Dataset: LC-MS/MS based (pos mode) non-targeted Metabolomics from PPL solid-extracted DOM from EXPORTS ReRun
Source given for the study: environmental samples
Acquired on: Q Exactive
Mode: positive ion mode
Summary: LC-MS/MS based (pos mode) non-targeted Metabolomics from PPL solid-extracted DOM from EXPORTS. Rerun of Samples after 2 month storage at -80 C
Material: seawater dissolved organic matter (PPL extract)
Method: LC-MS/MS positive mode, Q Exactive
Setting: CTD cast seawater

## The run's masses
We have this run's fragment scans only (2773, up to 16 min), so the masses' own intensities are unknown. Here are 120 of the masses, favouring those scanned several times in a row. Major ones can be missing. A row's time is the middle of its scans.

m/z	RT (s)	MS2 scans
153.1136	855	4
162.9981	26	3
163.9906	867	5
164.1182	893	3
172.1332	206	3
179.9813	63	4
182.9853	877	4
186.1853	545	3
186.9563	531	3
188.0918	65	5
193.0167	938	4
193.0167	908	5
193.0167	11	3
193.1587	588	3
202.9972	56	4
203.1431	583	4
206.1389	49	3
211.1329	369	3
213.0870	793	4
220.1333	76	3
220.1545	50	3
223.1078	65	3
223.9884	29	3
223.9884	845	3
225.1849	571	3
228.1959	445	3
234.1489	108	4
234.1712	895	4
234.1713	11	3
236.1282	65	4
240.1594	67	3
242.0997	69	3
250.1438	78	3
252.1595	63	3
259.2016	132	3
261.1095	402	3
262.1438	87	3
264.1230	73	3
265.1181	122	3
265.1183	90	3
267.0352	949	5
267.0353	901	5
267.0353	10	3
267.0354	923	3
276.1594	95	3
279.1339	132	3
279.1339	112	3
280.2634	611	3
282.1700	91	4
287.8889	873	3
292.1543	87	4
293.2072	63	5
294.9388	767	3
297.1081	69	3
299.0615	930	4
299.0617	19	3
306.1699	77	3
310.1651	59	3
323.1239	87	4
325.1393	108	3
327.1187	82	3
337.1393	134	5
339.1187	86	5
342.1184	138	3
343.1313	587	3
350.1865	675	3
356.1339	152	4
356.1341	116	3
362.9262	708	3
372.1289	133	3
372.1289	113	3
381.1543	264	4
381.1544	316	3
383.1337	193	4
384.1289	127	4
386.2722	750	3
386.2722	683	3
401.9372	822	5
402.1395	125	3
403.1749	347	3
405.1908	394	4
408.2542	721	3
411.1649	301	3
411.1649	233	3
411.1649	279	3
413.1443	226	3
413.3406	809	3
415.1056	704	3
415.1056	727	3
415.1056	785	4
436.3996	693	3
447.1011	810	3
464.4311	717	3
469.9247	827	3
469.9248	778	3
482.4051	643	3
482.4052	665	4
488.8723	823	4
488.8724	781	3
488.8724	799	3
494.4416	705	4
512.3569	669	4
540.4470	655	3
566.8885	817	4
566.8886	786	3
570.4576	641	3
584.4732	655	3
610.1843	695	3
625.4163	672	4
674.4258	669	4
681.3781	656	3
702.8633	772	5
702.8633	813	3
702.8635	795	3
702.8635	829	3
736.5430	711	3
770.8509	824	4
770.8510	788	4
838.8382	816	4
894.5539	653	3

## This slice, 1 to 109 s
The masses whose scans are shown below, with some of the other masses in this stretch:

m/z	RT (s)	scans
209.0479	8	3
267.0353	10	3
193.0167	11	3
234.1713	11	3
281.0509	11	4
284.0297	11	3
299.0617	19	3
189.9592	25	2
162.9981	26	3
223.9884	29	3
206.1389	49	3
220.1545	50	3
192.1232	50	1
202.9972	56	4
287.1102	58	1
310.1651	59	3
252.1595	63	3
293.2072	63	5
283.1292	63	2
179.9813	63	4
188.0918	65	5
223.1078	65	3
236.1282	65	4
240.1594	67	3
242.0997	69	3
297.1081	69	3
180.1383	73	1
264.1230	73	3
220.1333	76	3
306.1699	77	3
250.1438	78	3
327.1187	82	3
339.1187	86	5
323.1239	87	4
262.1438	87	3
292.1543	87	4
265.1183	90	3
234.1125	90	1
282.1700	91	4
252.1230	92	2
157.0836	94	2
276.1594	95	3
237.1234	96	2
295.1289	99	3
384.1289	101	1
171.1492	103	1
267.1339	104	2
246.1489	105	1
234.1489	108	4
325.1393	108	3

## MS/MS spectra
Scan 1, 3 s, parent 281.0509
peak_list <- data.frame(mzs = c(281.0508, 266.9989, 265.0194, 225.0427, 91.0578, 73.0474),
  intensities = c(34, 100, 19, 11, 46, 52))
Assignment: Likely siloxane background ion. Estimated probability 0.95.

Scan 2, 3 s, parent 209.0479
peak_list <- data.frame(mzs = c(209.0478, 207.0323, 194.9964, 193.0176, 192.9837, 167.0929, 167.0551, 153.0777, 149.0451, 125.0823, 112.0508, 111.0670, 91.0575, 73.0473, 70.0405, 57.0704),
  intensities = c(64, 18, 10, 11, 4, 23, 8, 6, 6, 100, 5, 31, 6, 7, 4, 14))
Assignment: Likely siloxane background ion. A better scan would help confirm this. Estimated probability 0.93.

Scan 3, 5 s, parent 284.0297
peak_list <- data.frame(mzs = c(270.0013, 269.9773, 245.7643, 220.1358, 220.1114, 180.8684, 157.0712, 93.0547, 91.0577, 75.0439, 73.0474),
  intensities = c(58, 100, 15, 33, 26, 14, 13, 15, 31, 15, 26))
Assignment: Likely inorganic or metal-containing ion. A better scan would help confirm this. Estimated probability 0.78.

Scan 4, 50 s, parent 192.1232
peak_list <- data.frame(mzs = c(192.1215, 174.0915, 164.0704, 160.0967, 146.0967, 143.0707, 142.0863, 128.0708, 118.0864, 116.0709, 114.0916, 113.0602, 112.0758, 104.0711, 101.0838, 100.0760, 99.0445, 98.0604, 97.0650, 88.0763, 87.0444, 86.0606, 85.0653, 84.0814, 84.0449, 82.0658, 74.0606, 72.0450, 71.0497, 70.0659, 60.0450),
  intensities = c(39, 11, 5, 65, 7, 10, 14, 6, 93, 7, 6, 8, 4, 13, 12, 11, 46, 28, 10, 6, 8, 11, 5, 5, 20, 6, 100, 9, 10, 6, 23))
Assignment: Composition C8H18NO4+; not identified further. Estimated probability 1.00.
Ranked candidates for C8H17NO4 [M+H]+:
5-amino-4,6-dimethoxy-2-methyloxan-3-ol, COC1OC(C)C(O)C(OC)C1N 0.09
4-amino-2-methoxy-4,6-dimethyloxane-3,5-diol, COC1OC(C)C(O)C(C)(N)C1O (in silico) 0.07
5-amino-2,3-dimethoxy-6-methyloxan-4-ol, COC1OC(C)C(N)C(O)C1OC 0.06
2-methoxy-6-methyl-4-(methylamino)oxane-3,5-diol, CNC1C(O)C(C)OC(OC)C1O (in silico) 0.03
something else 0.75
Annotated peaks:
192.1215: C8H18NO4+ precursor
160.0967: C7H14NO3+
143.0707: C7H11O3+
142.0863: C7H12NO2+
128.0708: C6H10NO2+
118.0864: C5H12NO2+
116.0709: C5H10NO2+
114.0916: C6H12NO+
113.0602: C6H9O2+
112.0758: C6H10NO+
104.0711: C4H10NO2+
100.0760: C5H10NO+
99.0445: C5H7O2+
98.0604: C5H8NO+
97.0650: C6H9O+
88.0763: C4H10NO+
87.0444: C4H7O2+
86.0606: C4H8NO+
85.0653: C5H9O+
84.0814: C5H10N+
84.0449: C4H6NO+
82.0658: C5H8N+
74.0606: C3H8NO+
72.0450: C3H6NO+
71.0497: C4H7O+
70.0659: C4H8N+
60.0450: C2H6NO+

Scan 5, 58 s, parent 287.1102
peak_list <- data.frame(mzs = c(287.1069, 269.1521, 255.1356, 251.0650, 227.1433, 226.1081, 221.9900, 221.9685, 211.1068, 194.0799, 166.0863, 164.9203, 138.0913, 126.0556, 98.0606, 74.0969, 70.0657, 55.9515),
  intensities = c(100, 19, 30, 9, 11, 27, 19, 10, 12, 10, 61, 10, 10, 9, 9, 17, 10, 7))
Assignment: Low-mass fragments fit 138.0913 C8H12NO+, 126.0556 C6H8NO2+, 98.0606 C5H8NO+, 74.0969 C4H12N+, 70.0657 C4H8N+. Commonly read as 70.0657 (proline immonium), though other structures fit. No confident formula. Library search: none.

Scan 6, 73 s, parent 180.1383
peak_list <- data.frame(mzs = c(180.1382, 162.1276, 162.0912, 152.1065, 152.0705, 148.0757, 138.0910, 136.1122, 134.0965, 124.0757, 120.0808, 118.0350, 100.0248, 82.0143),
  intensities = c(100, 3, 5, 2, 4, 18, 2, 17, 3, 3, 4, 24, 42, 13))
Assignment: Best ion formula, uncertain: C11H18NO+.

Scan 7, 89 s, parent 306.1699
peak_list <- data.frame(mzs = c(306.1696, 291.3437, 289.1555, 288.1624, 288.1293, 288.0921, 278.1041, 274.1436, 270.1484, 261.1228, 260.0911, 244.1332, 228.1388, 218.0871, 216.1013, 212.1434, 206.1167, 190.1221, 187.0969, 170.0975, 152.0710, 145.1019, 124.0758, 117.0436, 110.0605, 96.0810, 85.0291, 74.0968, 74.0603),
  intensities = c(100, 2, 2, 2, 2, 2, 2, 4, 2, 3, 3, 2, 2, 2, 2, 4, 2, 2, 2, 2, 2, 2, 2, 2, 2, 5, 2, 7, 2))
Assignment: Composition C17H24NO4+; not identified further. Estimated probability 0.91.
Annotated peaks:
306.1696: C17H24NO4+ precursor
274.1436: C16H20NO3+
244.1332: C15H18NO2+
228.1388: C15H18NO+
212.1434: C15H18N+
187.0969: C9H15O4+
170.0975: C12H12N+
152.0710: C8H10NO2+
145.1019: C11H13+
124.0758: C7H10NO+
110.0605: C6H8NO+
96.0810: C6H10N+
85.0291: C4H5O2+
74.0968: C4H12N+
74.0603: C3H8NO+

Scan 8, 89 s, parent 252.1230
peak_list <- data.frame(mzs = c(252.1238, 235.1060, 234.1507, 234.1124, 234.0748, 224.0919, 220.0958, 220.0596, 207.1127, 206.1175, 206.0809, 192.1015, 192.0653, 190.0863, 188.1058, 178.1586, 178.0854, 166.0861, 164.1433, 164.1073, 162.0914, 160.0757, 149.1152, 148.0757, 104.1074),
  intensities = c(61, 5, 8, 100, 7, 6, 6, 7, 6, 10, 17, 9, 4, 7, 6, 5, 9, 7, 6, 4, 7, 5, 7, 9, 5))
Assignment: Ion C13H18NO4+, likely [M+H]+ of C13H17NO4; structure open. Estimated probability 0.89.
Annotated peaks:
252.1238: C13H18NO4+ precursor
234.1124: C13H16NO3+
224.0919: C11H14NO4+
206.1175: C12H16NO2+
206.0809: C11H12NO3+
192.1015: C11H14NO2+
192.0653: C10H10NO3+
190.0863: C11H12NO2+
166.0861: C9H12NO2+
164.1433: C11H18N+
164.1073: C10H14NO+
162.0914: C10H12NO+
160.0757: C10H10NO+
148.0757: C9H10NO+
104.1074: C5H14NO+

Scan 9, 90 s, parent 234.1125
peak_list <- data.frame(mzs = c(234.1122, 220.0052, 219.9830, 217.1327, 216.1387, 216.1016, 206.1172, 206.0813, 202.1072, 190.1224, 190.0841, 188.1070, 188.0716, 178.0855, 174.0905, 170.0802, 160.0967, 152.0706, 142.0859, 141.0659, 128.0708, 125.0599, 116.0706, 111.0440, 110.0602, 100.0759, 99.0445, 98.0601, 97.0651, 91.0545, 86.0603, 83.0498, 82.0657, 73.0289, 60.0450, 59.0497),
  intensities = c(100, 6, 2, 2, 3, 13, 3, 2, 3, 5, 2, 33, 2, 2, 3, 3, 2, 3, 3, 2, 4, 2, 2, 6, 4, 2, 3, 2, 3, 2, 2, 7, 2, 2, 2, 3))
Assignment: Comes out with scan 8, and the two masses fit one molecule, C13H17NO4, as [M+H]+ there and [M+H-H2O]+ here. The ion is then C13H16NO3+.
Annotated peaks:
234.1122: C13H16NO3+ precursor
216.1016: C13H14NO2+
206.1172: C12H16NO2+
206.0813: C11H12NO3+
190.1224: C12H16NO+
188.1070: C12H14NO+
188.0716: C11H10NO2+
152.0706: C8H10NO2+
142.0859: C7H12NO2+
128.0708: C6H10NO2+
125.0599: C7H9O2+
116.0706: C5H10NO2+
111.0440: C6H7O2+
110.0602: C6H8NO+
100.0759: C5H10NO+
99.0445: C5H7O2+
98.0601: C5H8NO+
97.0651: C6H9O+
91.0545: C7H7+
86.0603: C4H8NO+
83.0498: C5H7O+
82.0657: C5H8N+
73.0289: C3H5O2+
60.0450: C2H6NO+
59.0497: C3H7O+

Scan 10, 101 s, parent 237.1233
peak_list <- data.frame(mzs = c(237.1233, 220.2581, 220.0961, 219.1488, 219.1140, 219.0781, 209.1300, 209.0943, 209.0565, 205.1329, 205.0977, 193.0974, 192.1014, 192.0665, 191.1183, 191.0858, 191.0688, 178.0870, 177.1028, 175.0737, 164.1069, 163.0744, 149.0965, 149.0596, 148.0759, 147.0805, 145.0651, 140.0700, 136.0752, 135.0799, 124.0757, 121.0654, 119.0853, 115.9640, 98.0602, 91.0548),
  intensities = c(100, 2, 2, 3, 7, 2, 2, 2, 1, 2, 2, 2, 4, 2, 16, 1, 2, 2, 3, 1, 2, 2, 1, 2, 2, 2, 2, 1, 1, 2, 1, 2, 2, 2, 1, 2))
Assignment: Ion C12H17N2O3+, likely [M+H]+ of C12H16N2O3; structure open. Estimated probability 0.73.
Ranked candidates for C12H16N2O3 [M+H]+:
Cyclobarbital, CCC1(C2=CCCCC2)C(=O)NC(=O)NC1=O 0.31
something else 0.69
Annotated peaks:
237.1233: C12H17N2O3+ precursor
219.1140: C12H15N2O2+
209.1300: C11H17N2O2+
205.0977: C11H13N2O2+
193.0974: C10H13N2O2+
192.0665: C10H10NO3+
191.1183: C11H15N2O+
178.0870: C10H12NO2+
177.1028: C10H13N2O+
164.1069: C10H14NO+
149.0965: C10H13O+
149.0596: C9H9O2+
148.0759: C9H10NO+
147.0805: C10H11O+
145.0651: C10H9O+
140.0700: C7H10NO2+
136.0752: C8H10NO+
135.0799: C9H11O+
124.0757: C7H10NO+
121.0654: C8H9O+
119.0853: C9H11+
98.0602: C5H8NO+
91.0548: C7H7+

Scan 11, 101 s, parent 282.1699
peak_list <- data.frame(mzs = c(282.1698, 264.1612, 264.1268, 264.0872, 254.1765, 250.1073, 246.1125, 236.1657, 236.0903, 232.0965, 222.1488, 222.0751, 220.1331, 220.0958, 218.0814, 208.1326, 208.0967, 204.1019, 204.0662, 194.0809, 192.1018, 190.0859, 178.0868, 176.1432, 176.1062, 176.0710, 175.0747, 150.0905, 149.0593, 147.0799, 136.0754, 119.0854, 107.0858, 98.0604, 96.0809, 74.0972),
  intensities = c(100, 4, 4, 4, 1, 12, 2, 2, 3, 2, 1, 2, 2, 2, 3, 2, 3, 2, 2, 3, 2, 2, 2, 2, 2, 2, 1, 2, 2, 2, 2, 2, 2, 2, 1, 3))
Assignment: Composition C15H24NO4+; not identified further.

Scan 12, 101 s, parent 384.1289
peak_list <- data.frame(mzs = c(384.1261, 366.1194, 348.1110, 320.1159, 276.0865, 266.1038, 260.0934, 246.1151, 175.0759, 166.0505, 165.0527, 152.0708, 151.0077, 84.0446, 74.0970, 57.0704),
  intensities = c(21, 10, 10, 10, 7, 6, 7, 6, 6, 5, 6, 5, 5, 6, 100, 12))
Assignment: Best ion formula, uncertain: C17H22NO9+. A better scan would help confirm this. Estimated probability 0.85.
Annotated peaks:
384.1261: C17H22NO9+ precursor
366.1194: C17H20NO8+
276.0865: C14H14NO5+
266.1038: C13H16NO5+
260.0934: C14H14NO4+
175.0759: C11H11O2+
166.0505: C8H8NO3+
152.0708: C8H10NO2+
84.0446: C4H6NO+
74.0970: C4H12N+
57.0704: C4H9+

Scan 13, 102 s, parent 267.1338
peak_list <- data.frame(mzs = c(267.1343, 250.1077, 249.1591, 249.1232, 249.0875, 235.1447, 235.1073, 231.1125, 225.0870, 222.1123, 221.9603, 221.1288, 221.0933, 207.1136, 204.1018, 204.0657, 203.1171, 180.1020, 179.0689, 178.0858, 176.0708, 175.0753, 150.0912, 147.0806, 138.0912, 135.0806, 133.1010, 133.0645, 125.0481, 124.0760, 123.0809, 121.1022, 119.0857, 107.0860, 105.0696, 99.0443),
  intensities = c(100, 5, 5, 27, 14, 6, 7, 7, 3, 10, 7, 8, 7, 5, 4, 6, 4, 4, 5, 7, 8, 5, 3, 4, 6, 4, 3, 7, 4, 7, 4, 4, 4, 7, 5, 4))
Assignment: Best ion formula, uncertain: C13H19N2O4+. Estimated probability 0.85.
Annotated peaks:
267.1343: C13H19N2O4+ precursor
250.1077: C13H16NO4+
249.1232: C13H17N2O3+
231.1125: C13H15N2O2+
225.0870: C10H13N2O4+
222.1123: C12H16NO3+
221.1288: C12H17N2O2+
221.0933: C11H13N2O3+
207.1136: C11H15N2O2+
204.1018: C12H14NO2+
204.0657: C11H10NO3+
180.1020: C10H14NO2+
178.0858: C10H12NO2+
176.0708: C10H10NO2+
175.0753: C11H11O2+
150.0912: C9H12NO+
147.0806: C10H11O+
138.0912: C8H12NO+
135.0806: C9H11O+
133.1010: C10H13+
133.0645: C9H9O+
125.0481: C6H7NO2+•
124.0760: C7H10NO+
123.0809: C8H11O+
121.1022: C9H13+
119.0857: C9H11+
107.0860: C8H11+
105.0696: C8H9+
99.0443: C5H7O2+

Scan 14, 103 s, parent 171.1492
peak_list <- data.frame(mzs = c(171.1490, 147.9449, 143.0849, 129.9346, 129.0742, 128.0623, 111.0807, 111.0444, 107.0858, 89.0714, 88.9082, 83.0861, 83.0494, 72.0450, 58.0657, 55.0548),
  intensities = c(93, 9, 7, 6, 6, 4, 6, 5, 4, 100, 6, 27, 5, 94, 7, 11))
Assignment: Ion C9H19N2O+, likely [M+H]+ of C9H18N2O; structure open. Estimated probability 0.89.
Ranked candidates for C9H18N2O [M+H]+:
3-Cyclohexyl-1,1-dimethylurea, CN(C)C(=O)NC1CCCCC1 0.48
something else 0.52
Annotated peaks:
171.1490: C9H19N2O+ precursor
111.0807: C7H11O+
107.0858: C8H11+
89.0714: C3H9N2O+
83.0861: C6H11+
83.0494: C5H7O+
72.0450: C3H6NO+
58.0657: C3H8N+
55.0548: C4H7+

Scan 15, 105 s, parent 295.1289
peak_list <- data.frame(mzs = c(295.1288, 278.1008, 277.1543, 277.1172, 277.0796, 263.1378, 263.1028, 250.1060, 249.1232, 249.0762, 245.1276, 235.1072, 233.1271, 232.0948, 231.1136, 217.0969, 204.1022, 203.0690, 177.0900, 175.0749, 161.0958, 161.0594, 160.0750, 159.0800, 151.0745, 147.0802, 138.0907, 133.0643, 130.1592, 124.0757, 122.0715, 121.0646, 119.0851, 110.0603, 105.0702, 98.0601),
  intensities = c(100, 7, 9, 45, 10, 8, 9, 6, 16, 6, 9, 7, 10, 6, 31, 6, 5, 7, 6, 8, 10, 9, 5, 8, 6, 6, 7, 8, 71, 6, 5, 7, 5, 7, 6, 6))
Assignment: Best ion formula, uncertain: C14H19N2O5+.

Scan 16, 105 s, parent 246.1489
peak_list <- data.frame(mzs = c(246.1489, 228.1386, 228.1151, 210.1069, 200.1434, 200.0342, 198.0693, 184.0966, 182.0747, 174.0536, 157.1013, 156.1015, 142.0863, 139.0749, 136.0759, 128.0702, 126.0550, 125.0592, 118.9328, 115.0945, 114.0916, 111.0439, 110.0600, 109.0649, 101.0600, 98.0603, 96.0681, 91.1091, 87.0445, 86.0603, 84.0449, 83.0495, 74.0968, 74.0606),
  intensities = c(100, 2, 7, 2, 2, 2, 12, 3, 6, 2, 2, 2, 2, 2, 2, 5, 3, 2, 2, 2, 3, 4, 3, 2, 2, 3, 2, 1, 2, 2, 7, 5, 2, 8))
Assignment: Best ion formula, uncertain: C15H20NO2+. Estimated probability 0.63.
Annotated peaks:
246.1489: C15H20NO2+ precursor
228.1386: C15H18NO+
228.1151: C15H16O2+•
200.1434: C14H18N+
157.1013: C12H13+
156.1015: C8H14NO2+
142.0863: C7H12NO2+
139.0749: C8H11O2+
136.0759: C8H10NO+
128.0702: C6H10NO2+
126.0550: C6H8NO2+
125.0592: C7H9O2+
114.0916: C6H12NO+
111.0439: C6H7O2+
110.0600: C6H8NO+
109.0649: C7H9O+
101.0600: C5H9O2+
98.0603: C5H8NO+
87.0445: C4H7O2+
86.0603: C4H8NO+
84.0449: C4H6NO+
83.0495: C5H7O+
74.0968: C4H12N+
74.0606: C3H8NO+

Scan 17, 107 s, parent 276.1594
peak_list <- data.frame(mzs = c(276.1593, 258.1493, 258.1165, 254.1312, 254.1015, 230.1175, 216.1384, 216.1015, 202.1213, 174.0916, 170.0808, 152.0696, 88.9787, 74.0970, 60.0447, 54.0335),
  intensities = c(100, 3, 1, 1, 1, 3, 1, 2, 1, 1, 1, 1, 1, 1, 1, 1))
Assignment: Ion C16H22NO3+, likely [M+H]+ of C16H21NO3; structure open. Estimated probability 0.72.
Ranked candidates for C16H21NO3 [M+H]+:
Annotine, CC12CC34C5CCCN3CC=CC4(O)C1CC5OC2=O 0.14
something else 0.86
Annotated peaks:
276.1593: C16H22NO3+ precursor
258.1493: C16H20NO2+
230.1175: C14H16NO2+
216.1384: C14H18NO+
174.0916: C11H12NO+
170.0808: C8H12NO3+
74.0970: C4H12N+
60.0447: C2H6NO+
54.0335: C3H4N+

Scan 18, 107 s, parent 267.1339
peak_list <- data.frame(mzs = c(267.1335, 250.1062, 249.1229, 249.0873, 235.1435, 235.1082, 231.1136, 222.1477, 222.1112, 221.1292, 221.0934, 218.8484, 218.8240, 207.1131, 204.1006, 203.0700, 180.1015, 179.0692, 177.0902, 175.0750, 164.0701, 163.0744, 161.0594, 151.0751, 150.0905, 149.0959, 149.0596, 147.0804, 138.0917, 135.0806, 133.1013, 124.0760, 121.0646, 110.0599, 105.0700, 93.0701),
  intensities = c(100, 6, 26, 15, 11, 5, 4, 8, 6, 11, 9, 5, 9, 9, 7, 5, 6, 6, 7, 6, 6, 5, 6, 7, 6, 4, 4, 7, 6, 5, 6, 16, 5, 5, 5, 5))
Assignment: Ion C13H19N2O4+, likely [M+H]+ of C13H18N2O4; structure open. Estimated probability 0.80.
Ranked candidates for C13H18N2O4 [M+H]+:
COc1cc(OC)nc(C2CCCCC2C(=O)O)n1 0.20
Atransfusarin, COC(=O)CNC(=O)c1ccc(CCC(C)O)cn1 0.06
gamma-glutamyltyramine, NC(CCC(=O)NCCc1ccc(O)cc1)C(=O)O 0.04
something else 0.70
Annotated peaks:
267.1335: C13H19N2O4+ precursor
235.1082: C12H15N2O3+
231.1136: C13H15N2O2+
221.1292: C12H17N2O2+
221.0934: C11H13N2O3+
207.1131: C11H15N2O2+
203.0700: C12H11O3+
180.1015: C10H14NO2+
175.0750: C11H11O2+
161.0594: C10H9O2+
151.0751: C9H11O2+
149.0959: C10H13O+
149.0596: C9H9O2+
147.0804: C10H11O+
138.0917: C8H12NO+
135.0806: C9H11O+
133.1013: C10H13+
124.0760: C7H10NO+
121.0646: C8H9O+
110.0599: C6H8NO+
105.0700: C8H9+
93.0701: C7H9+

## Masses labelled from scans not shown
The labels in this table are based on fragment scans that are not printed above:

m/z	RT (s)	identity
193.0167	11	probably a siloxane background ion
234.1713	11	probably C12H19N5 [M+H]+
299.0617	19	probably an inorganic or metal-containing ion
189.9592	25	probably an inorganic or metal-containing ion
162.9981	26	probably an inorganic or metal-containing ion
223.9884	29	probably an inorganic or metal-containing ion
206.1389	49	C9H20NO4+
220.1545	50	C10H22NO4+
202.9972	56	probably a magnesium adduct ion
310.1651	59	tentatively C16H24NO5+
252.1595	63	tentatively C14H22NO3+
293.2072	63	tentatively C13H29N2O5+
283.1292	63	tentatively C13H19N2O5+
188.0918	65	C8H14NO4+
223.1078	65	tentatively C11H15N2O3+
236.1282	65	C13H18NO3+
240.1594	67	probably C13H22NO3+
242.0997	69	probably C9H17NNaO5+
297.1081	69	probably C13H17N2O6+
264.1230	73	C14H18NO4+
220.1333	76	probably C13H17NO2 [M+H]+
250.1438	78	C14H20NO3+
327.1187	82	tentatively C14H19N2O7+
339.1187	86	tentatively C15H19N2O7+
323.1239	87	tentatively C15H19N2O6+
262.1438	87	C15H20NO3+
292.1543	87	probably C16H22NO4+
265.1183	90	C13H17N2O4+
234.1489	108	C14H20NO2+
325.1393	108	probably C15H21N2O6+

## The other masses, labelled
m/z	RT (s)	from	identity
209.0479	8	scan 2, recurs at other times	probably a siloxane background ion (perhaps background, or a peak's tail)
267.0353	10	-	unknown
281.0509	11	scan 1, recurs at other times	probably a siloxane background ion (perhaps background, or a peak's tail)
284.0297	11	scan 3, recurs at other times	probably an inorganic or metal-containing ion (perhaps background, or a peak's tail)
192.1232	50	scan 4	C8H18NO4+
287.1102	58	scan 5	unknown
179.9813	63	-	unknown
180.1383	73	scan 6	tentatively C11H18NO+
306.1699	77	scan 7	C17H24NO4+
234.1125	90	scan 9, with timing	probably [M+H-H2O]+ of the molecule that gives 252.1230 (C13H17NO4)
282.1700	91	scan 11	probably C15H24NO4+
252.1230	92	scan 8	probably C13H17NO4 [M+H]+
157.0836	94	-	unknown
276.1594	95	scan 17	probably C16H21NO3 [M+H]+
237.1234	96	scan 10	probably C12H16N2O3 [M+H]+
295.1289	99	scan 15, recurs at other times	tentatively C14H19N2O5+ (perhaps background, or a peak's tail)
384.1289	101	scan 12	tentatively C17H22NO9+
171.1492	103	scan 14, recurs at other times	probably C9H18N2O [M+H]+ (perhaps background, or a peak's tail)
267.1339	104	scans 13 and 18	probably C13H18N2O4 [M+H]+
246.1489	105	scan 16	tentatively C15H20NO2+

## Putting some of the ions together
- At 92 s, 2 masses probably come from one molecule, C13H17NO4: 252.1230 [M+H]+ and 234.1125 [M+H-H2O]+.